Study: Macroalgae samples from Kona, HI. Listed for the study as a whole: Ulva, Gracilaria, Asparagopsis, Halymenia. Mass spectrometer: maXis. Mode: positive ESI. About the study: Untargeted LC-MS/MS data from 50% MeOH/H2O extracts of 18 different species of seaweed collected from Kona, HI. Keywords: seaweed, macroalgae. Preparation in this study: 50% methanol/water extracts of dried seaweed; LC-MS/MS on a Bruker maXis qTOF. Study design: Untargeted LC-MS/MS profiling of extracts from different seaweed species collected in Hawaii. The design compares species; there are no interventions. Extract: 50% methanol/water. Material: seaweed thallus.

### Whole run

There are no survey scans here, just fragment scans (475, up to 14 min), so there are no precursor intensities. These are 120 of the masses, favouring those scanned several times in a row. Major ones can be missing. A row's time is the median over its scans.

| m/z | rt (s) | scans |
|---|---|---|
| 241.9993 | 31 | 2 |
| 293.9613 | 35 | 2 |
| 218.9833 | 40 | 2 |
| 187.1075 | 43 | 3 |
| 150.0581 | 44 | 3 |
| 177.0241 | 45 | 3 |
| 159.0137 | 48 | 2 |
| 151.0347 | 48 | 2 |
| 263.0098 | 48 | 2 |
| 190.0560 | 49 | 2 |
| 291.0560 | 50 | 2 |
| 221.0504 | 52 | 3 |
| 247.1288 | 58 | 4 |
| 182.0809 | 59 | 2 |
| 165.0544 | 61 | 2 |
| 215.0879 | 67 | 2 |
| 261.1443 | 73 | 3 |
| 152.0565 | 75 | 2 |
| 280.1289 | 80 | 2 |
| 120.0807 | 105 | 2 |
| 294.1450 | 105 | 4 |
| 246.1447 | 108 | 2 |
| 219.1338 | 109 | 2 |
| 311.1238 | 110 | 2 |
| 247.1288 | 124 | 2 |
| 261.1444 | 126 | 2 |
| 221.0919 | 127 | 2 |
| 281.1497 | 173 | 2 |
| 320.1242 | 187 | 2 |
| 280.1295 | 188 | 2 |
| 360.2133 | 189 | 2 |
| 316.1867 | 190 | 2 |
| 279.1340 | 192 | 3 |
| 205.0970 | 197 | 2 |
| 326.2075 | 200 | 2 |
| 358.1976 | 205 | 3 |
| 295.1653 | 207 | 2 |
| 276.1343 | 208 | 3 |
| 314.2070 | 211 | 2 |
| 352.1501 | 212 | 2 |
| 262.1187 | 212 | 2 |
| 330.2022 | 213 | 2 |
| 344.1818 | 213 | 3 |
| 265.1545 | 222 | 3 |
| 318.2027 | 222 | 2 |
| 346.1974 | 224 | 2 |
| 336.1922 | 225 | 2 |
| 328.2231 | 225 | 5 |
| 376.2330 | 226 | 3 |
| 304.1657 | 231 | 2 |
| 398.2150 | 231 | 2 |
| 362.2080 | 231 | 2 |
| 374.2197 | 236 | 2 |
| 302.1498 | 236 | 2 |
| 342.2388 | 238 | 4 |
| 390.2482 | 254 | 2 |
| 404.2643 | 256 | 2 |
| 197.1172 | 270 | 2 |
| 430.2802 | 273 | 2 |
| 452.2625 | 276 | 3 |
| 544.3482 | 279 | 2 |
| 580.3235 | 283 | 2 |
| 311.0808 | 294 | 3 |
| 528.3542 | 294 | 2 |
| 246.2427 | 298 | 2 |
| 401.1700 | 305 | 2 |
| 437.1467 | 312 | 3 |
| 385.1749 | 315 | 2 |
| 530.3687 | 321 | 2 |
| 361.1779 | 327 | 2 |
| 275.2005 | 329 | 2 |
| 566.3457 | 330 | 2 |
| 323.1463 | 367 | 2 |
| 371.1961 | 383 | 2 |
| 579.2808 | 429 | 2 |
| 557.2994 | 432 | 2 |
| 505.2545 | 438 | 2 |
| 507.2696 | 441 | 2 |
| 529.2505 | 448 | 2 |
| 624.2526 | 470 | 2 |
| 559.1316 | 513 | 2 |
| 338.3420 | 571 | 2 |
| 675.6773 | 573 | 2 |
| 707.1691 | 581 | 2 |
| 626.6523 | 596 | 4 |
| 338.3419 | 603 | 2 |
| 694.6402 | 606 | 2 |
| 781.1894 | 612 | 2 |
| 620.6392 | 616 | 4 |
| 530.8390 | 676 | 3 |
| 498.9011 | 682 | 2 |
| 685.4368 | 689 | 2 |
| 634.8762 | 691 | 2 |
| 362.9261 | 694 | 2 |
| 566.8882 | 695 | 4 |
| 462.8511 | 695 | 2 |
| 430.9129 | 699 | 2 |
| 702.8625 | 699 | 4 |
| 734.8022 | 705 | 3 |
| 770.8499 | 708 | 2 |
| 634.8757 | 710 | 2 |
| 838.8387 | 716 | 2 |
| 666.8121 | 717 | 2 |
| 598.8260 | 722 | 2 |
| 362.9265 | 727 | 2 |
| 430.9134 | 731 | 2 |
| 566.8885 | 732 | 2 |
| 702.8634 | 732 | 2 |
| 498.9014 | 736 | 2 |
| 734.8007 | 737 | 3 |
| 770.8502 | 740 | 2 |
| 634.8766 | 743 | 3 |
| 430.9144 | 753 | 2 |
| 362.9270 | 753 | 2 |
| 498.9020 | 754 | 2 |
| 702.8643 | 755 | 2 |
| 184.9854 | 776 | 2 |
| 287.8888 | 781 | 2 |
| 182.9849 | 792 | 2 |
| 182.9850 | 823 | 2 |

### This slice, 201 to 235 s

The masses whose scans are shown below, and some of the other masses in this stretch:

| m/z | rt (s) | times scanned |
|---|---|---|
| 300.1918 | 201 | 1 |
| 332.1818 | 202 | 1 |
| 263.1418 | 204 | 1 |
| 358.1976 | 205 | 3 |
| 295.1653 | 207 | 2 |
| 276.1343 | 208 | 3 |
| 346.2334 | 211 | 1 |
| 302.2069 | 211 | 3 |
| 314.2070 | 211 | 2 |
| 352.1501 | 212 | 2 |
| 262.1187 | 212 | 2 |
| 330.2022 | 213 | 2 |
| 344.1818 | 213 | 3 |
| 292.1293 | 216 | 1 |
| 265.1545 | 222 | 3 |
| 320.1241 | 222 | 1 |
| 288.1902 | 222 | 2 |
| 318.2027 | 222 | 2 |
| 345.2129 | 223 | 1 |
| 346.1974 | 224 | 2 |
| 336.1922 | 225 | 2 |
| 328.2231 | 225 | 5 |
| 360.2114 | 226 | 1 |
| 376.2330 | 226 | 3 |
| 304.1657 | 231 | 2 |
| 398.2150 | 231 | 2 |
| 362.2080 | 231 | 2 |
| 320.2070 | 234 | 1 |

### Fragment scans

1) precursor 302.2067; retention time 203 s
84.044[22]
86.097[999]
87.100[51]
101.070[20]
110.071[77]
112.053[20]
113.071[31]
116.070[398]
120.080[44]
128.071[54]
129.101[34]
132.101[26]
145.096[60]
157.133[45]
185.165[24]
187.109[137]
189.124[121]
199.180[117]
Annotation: Likely formula C14H27N3O4 ([M+H]+, ion C14H28N3O4+). Estimated probability 0.94.
Fragment ions:
  86.097 C5H12N+
  110.071 C5H8N3+
  116.070 C5H10NO2+
  120.080 C8H10N+
  128.071 C6H10NO2+
  145.096 C6H13N2O2+
  157.133 C8H17N2O+
  187.109 C8H15N2O3+
  189.124 C8H17N2O3+
  199.180 C11H23N2O+

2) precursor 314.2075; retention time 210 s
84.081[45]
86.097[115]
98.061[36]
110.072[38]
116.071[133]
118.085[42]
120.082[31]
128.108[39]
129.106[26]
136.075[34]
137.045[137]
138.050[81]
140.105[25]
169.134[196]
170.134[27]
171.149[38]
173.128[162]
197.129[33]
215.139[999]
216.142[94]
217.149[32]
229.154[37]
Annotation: Likely formula C15H27N3O4 ([M+H]+, ion C15H28N3O4+). Estimated probability 0.90.
Fragment ions:
  84.081 C5H10N+
  86.097 C5H12N+
  116.071 C5H10NO2+
  169.134 C9H17N2O+
  173.128 C8H17N2O2+
  215.139 C10H19N2O3+ (C5H9NO lost)

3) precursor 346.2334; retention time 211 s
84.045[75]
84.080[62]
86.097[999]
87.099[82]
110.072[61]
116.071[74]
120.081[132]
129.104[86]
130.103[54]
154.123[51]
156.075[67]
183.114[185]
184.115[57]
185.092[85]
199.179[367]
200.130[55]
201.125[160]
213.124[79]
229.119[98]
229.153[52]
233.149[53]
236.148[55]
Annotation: Tentative composition C16H32N3O5+. Estimated probability 0.56.
Structure candidates for C16H31N3O5 [M+H]+, most likely first:
  Leu-Thr-Leu, CC(C)CC(N)C(=O)NC(C(=O)NC(CC(C)C)C(=O)O)C(C)O (0.15)
  Ile-Ile-Thr, CCC(C)C(N)C(=O)NC(C(=O)NC(C(=O)O)C(C)O)C(C)CC (0.08)
  Leu-Leu-Thr, CC(C)CC(N)C(=O)NC(CC(C)C)C(=O)NC(C(=O)O)C(C)O (0.06)
  Leu-Ile-Thr, CCC(C)C(NC(=O)C(N)CC(C)C)C(=O)NC(C(=O)O)C(C)O (0.05)
  Ile-Thr-Ile, CCC(C)C(N)C(=O)NC(C(=O)NC(C(=O)O)C(C)CC)C(C)O (0.05)
  not listed (0.61)
Fragment ions:
  84.045 C4H6NO+
  84.080 C5H10N+
  86.097 C5H12N+
  110.072 C5H8N3+
  116.071 C5H10NO2+
  120.081 C8H10N+
  154.123 C9H16NO+
  183.114 C9H15N2O2+
  185.092 C8H13N2O3+
  213.124 C10H17N2O3+
  229.119 C10H17N2O4+
  233.149 C10H21N2O4+
  236.148 C10H22NO5+

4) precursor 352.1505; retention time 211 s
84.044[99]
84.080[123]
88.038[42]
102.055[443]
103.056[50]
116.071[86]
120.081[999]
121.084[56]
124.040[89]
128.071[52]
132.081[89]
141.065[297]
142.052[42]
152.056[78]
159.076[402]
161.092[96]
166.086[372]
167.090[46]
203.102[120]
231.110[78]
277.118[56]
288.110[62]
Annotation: Likely formula C16H21N3O6 ([M+H]+, ion C16H22N3O6+). Estimated probability 0.70.
Structure candidates for C16H21N3O6 [M+H]+, most likely first:
  Gly-Glu-Phe, NCC(=O)NC(CCC(=O)O)C(=O)NC(Cc1ccccc1)C(=O)O (0.10)
  Glu-Gly-Phe, NC(CCC(=O)O)C(=O)NCC(=O)NC(Cc1ccccc1)C(=O)O (0.04)
  not listed (0.86)
Fragment ions:
  84.044 C4H6NO+
  84.080 C5H10N+
  102.055 C4H8NO2+
  116.071 C5H10NO2+
  120.081 C8H10N+
  124.040 C6H6NO2+
  128.071 C6H10NO2+
  132.081 C9H10N+
  141.065 C6H9N2O2+
  152.056 C4H10NO5+
  159.076 C6H11N2O3+
  161.092 C6H13N2O3+
  166.086 C9H12NO2+
  203.102 C8H15N2O4+
  277.118 C14H17N2O4+ (C2H5NO2 lost)

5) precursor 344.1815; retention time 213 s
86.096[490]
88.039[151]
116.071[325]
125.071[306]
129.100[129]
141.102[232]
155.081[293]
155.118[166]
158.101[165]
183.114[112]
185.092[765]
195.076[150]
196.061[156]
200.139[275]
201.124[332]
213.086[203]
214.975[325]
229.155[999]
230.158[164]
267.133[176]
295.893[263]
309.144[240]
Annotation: Likely formula C15H25N3O6 ([M+H]+, ion C15H26N3O6+). Estimated probability 0.93.
Fragment ions:
  86.096 C5H12N+
  88.039 C3H6NO2+
  116.071 C5H10NO2+
  125.071 C6H9N2O+
  141.102 C7H13N2O+
  155.081 C7H11N2O2+
  155.118 C8H15N2O+
  185.092 C8H13N2O3+
  195.076 C9H11N2O3+
  196.061 C9H10NO4+
  200.139 C9H18N3O2+
  201.124 C9H17N2O3+
  213.086 C9H13N2O4+
  229.155 C11H21N2O3+
  267.133 C13H19N2O4+ (C2H7NO2 lost)
  309.144 C15H21N2O5+ (H2O + NH3 lost)

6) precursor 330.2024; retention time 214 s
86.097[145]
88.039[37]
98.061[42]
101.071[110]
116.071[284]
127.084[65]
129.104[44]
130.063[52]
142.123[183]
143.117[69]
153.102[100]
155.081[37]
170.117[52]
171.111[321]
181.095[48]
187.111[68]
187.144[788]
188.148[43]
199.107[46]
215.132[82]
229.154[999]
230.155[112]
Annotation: Tentatively Thr-Pro-Ile, CCC(C)C(NC(=O)C1CCCN1C(=O)C(N)C(C)O)C(=O)O or a related isomer (C15H27N3O5, [M+H]+). Estimated probability 0.52.
Structure candidates for C15H27N3O5 [M+H]+, most likely first:
  Thr-Pro-Ile, CCC(C)C(NC(=O)C1CCCN1C(=O)C(N)C(C)O)C(=O)O (0.42)
  Thr-Pro-Leu, CC(C)CC(NC(=O)C1CCCN1C(=O)C(N)C(C)O)C(=O)O (0.17)
  not listed (0.41)
Fragment ions:
  86.097 C5H12N+
  101.071 C4H9N2O+
  116.071 C5H10NO2+
  142.123 C8H16NO+
  143.117 C7H15N2O+
  153.102 C8H13N2O+
  170.117 C9H16NO2+
  187.111 C13H15O+
  187.144 C9H19N2O2+
  199.107 C9H15N2O3+
  229.154 C11H21N2O3+

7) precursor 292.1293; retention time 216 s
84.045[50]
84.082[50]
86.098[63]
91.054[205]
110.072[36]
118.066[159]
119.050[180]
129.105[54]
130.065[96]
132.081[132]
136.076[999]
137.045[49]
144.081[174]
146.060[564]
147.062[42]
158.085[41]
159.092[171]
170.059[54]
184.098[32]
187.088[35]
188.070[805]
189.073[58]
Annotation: The ion is C14H18N3O4+. Estimated probability 0.99. Likely class: Carboxylic acids and derivatives.
Fragment ions:
  84.045 C4H6NO+
  91.054 C7H7+
  119.050 C8H7O+
  130.065 C9H8N+
  132.081 C9H10N+
  136.076 C8H10NO+
  144.081 C10H10N+
  146.060 C9H8NO+
  159.092 C10H11N2+
  170.059 C11H8NO+
  188.070 C11H10NO2+

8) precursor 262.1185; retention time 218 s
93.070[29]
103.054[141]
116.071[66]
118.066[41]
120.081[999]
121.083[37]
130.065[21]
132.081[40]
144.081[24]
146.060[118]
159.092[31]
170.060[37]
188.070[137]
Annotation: Likely formula C13H15N3O3 ([M+H]+, ion C13H16N3O3+). Estimated probability 0.96. Likely class: Carboxylic acids and derivatives.
Structure candidates for C13H15N3O3 [M+H]+, most likely first:
  Glycyl-tryptophan, NCC(=O)NC(Cc1c[nH]c2ccccc12)C(=O)O (0.36)
  not listed (0.64)
Fragment ions:
  103.054 C8H7+
  116.071 C5H10NO2+
  118.066 C8H8N+
  120.081 C8H10N+
  132.081 C9H10N+
  146.060 C9H8NO+
  188.070 C11H10NO2+ (C2H6N2O lost)

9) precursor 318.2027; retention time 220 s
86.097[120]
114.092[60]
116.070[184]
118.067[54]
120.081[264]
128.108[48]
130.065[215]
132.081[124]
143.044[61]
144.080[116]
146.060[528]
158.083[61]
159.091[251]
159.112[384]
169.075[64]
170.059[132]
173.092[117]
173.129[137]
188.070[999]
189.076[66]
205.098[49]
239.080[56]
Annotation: Likely formula C14H27N3O5 ([M+H]+, ion C14H28N3O5+). This scan alone may not settle the call. Estimated probability 0.88.
Fragment ions:
  86.097 C5H12N+
  114.092 C6H12NO+
  116.070 C5H10NO2+
  120.081 C8H10N+
  128.108 C7H14NO+
  130.065 C9H8N+
  132.081 C9H10N+
  143.044 C5H7N2O3+
  144.080 C10H10N+
  146.060 C9H8NO+
  159.091 C10H11N2+
  159.112 C7H15N2O2+
  169.075 C11H9N2+
  170.059 C11H8NO+
  173.092 C7H13N2O3+
  173.129 C8H17N2O2+

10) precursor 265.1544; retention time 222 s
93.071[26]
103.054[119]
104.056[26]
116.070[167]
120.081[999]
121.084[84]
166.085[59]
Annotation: [M+H]+ of C14H20N2O3; probably Phenylalanylvaline, CC(C)C(NC(=O)C(N)Cc1ccccc1)C(=O)O or a near isomer. Estimated probability 0.76. Likely class: Carboxylic acids and derivatives.
Fragment ions:
  103.054 C8H7+
  116.070 C5H10NO2+
  120.081 C8H10N+
  166.085 C9H12NO2+ (C5H9NO lost)

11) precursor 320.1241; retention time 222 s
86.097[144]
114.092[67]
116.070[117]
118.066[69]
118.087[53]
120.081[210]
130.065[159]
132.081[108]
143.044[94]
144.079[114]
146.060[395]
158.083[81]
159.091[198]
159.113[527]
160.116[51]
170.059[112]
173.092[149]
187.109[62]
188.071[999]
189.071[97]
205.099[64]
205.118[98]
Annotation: Tentatively aspartyltryptophan, NC(CC(=O)O)C(=O)NC(Cc1c[nH]c2ccccc12)C(=O)O or a related isomer (C15H17N3O5, [M+H]+). Estimated probability 0.57. Likely class: Carboxylic acids and derivatives.
Fragment ions:
  86.097 C5H12N+
  116.070 C5H10NO2+
  118.066 C8H8N+
  118.087 C5H12NO2+
  120.081 C8H10N+
  130.065 C9H8N+
  132.081 C9H10N+
  143.044 C5H7N2O3+
  146.060 C9H8NO+
  159.091 C10H11N2+
  170.059 C11H8NO+
  173.092 C7H13N2O3+
  188.071 C11H10NO2+

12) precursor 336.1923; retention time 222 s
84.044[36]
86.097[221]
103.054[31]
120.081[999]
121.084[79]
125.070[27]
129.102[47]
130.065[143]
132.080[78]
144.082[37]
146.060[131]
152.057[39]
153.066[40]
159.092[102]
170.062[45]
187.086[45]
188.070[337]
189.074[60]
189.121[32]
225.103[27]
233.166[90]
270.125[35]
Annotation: By mass alone: 159.092 C10H11N2+, 130.065 C9H8N+, 120.081 C8H10N+, 86.097 C5H12N+. Possible markers: 120.081 (phenylalanine immonium), 86.097 (leucine or isoleucine immonium).

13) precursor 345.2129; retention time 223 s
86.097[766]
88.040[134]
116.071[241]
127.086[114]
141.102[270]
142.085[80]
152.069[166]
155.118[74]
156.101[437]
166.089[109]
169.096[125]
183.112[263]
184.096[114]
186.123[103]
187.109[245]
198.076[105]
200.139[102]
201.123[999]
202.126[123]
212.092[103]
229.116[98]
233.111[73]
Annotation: Likely formula C15H28N4O5 ([M+H]+, ion C15H29N4O5+). Estimated probability 0.95.
Structure candidates for C15H28N4O5 [M+H]+, most likely first:
  Asn-Leu-Val, CC(C)CC(NC(=O)C(N)CC(N)=O)C(=O)NC(C(=O)O)C(C)C (0.07)
  Asn-Val-Leu, CC(C)CC(NC(=O)C(NC(=O)C(N)CC(N)=O)C(C)C)C(=O)O (0.05)
  Leu-Asn-Val, CC(C)CC(N)C(=O)NC(CC(N)=O)C(=O)NC(C(=O)O)C(C)C (0.04)
  not listed (0.84)
Fragment ions:
  86.097 C5H12N+
  116.071 C5H10NO2+
  127.086 C6H11N2O+
  141.102 C7H13N2O+
  152.069 C6H8N4O+•
  155.118 C8H15N2O+
  156.101 C8H14NO2+
  169.096 C8H13N2O2+
  184.096 C9H14NO3+
  186.123 C8H16N3O2+
  198.076 C9H12NO4+
  200.139 C9H18N3O2+
  201.123 C9H17N2O3+
  212.092 C10H14NO4+

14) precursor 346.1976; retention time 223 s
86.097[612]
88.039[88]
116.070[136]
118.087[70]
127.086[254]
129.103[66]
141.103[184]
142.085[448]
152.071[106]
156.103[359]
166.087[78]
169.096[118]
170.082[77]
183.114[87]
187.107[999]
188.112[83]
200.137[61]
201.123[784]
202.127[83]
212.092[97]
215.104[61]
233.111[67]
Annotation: Likely formula C15H27N3O6 ([M+H]+, ion C15H28N3O6+). Estimated probability 0.95.
Fragment ions:
  86.097 C5H12N+
  88.039 C3H6NO2+
  116.070 C5H10NO2+
  118.087 C5H12NO2+
  127.086 C6H11N2O+
  141.103 C7H13N2O+
  142.085 C7H12NO2+
  152.071 C8H10NO2+
  169.096 C8H13N2O2+
  183.114 C9H15N2O2+
  187.107 C8H15N2O3+
  201.123 C9H17N2O3+
  212.092 C10H14NO4+
  215.104 C9H15N2O4+

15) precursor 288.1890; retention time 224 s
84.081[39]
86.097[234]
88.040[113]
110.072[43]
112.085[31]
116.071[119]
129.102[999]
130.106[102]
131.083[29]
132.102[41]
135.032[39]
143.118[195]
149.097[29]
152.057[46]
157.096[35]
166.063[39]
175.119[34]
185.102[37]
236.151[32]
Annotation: By mass alone: 86.097 C5H12N+. Possible markers: 86.097 (leucine or isoleucine immonium).

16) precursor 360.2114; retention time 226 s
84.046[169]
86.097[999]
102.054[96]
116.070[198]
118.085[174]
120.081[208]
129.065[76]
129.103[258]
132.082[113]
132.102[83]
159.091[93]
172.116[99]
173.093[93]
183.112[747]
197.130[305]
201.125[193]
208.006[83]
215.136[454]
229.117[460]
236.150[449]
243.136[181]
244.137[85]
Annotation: Likely formula C16H29N3O6 ([M+H]+, ion C16H30N3O6+). Estimated probability 0.85.
Fragment ions:
  86.097 C5H12N+
  102.054 C4H8NO2+
  116.070 C5H10NO2+
  118.085 C5H12NO2+
  120.081 C8H10N+
  132.082 C9H10N+
  132.102 C6H14NO2+
  159.091 C10H11N2+
  173.093 C7H13N2O3+
  183.112 C9H15N2O2+
  229.117 C10H17N2O4+
  236.150 C10H22NO5+
  243.136 C14H17N3O+•

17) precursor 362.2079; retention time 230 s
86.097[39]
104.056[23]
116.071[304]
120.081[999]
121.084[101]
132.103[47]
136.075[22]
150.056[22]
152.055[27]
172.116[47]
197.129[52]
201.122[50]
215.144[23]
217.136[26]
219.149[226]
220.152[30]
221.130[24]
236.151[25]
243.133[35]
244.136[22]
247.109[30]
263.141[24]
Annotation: Tentatively Phe-Val-Pro, CC(C)C(NC(=O)C(N)Cc1ccccc1)C(=O)N1CCCC1C(=O)O or a related isomer (C19H27N3O4, [M+H]+). Estimated probability 0.51. Likely class: Carboxylic acids and derivatives.
Fragment ions:
  116.071 C5H10NO2+
  120.081 C8H10N+
  132.103 C6H14NO2+
  197.129 C10H17N2O2+
  219.149 C13H19N2O+

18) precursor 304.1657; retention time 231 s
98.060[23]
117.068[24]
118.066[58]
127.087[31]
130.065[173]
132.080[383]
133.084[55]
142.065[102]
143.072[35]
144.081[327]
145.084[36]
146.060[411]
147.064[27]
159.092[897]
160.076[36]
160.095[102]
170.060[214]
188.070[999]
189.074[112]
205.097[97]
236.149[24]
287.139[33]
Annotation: Tentatively Val-trp, CC(C)C(N)C(=O)NC(Cc1c[nH]c2ccccc12)C(=O)O or a related isomer (C16H21N3O3, [M+H]+). Estimated probability 0.62. Likely class: Carboxylic acids and derivatives.
Fragment ions:
  118.066 C8H8N+
  130.065 C9H8N+
  132.080 C9H10N+
  142.065 C10H8N+
  144.081 C10H10N+
  146.060 C9H8NO+
  159.092 C10H11N2+
  170.060 C11H8NO+
  188.070 C11H10NO2+
  205.097 C11H13N2O2+ (C5H9NO lost)

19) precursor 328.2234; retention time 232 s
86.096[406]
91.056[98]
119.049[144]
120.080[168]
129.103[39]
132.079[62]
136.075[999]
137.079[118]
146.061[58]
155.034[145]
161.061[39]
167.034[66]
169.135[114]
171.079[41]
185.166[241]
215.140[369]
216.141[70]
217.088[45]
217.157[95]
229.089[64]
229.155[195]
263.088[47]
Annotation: Likely formula C16H29N3O4 ([M+H]+, ion C16H30N3O4+). Estimated probability 0.88.
Fragment ions:
  86.096 C5H12N+
  119.049 C8H7O+
  120.080 C8H10N+
  136.075 C8H10NO+
  146.061 C9H8NO+
  155.034 C7H7O4+
  167.034 C8H7O4+
  185.166 C10H21N2O+
  229.155 C11H21N2O3+ (C5H9NO lost)

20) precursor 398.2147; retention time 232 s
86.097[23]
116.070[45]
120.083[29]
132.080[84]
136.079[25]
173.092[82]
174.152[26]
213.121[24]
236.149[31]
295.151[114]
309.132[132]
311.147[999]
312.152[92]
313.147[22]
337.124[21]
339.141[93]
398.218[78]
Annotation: A weak lead: LDGTS 8:1;O, C18H33NO7, [M+Na]+. This ion alone may not settle the call. Estimated probability 0.62.
Fragment ions:
  116.070 C5H10NO2+
  132.080 C9H10N+
  295.151 C14H24NaO5+
  309.132 C14H22NaO6+ (C4H11NO lost)
  311.147 C14H24NaO6+ (C4H9NO lost)
  339.141 C15H24NaO7+ (C3H9N lost)
  398.218 C18H33NNaO7+ (precursor)

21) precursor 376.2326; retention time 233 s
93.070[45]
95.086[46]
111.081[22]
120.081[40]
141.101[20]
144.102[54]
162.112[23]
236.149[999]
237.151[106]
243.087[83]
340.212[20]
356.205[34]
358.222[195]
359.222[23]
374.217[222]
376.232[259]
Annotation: Elutes with scan 20, and together they fit one molecule, C18H33NO7, as [M+Na]+ there and [M+H]+ here. A weak lead: LDGTS 8:1;O, C18H33NO7, [M+H]+. Estimated probability 0.63.
Fragment ions:
  93.070 C7H9+
  95.086 C7H11+
  120.081 C8H10N+
  144.102 C7H14NO2+
  236.149 C10H22NO5+
  358.222 C18H32NO6+ (H2O lost)
  376.232 C18H34NO7+ (precursor)

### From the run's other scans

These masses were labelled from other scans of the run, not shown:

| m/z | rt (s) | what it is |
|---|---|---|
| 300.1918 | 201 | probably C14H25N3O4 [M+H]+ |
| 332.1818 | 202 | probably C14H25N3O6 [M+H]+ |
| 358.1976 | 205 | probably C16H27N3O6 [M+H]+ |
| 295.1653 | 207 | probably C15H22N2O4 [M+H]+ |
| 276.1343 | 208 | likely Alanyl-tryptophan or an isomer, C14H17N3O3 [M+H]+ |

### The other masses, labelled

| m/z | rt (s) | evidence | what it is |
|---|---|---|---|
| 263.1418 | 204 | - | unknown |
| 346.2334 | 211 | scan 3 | tentatively C16H32N3O5+ |
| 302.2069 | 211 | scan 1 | probably C14H27N3O4 [M+H]+ |
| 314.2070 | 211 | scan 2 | probably C15H27N3O4 [M+H]+ |
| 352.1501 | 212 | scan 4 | probably C16H21N3O6 [M+H]+ |
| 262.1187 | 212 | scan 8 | probably C13H15N3O3 [M+H]+ |
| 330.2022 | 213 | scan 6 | tentatively Thr-Pro-Ile or an isomer, C15H27N3O5 [M+H]+ |
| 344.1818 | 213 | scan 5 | probably C15H25N3O6 [M+H]+ |
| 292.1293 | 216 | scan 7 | C14H18N3O4+ |
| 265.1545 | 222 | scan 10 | likely Phenylalanylvaline or an isomer, C14H20N2O3 [M+H]+ |
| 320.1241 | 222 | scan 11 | tentatively aspartyltryptophan or an isomer, C15H17N3O5 [M+H]+ |
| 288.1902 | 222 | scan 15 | unknown |
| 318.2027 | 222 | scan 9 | probably C14H27N3O5 [M+H]+ |
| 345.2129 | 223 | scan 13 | probably C15H28N4O5 [M+H]+ |
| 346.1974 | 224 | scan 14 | probably C15H27N3O6 [M+H]+ |
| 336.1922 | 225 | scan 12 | unknown |
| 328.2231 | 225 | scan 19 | probably C16H29N3O4 [M+H]+ |
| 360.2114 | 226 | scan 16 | probably C16H29N3O6 [M+H]+ |
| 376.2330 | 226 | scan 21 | tentatively LDGTS 8:1;O, C18H33NO7 [M+H]+ |
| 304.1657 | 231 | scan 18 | tentatively Val-trp or an isomer, C16H21N3O3 [M+H]+ |
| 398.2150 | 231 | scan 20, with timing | probably [M+Na]+ of the molecule that gives 376.2330 (tentatively LDGTS 8:1;O) |
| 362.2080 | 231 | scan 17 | tentatively Phe-Val-Pro or an isomer, C19H27N3O4 [M+H]+ |
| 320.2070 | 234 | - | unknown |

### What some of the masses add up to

- At 226 s, 2 masses probably come from one molecule, tentatively LDGTS 8:1;O (C18H33NO7): 376.2330 [M+H]+ and 398.2150 [M+Na]+.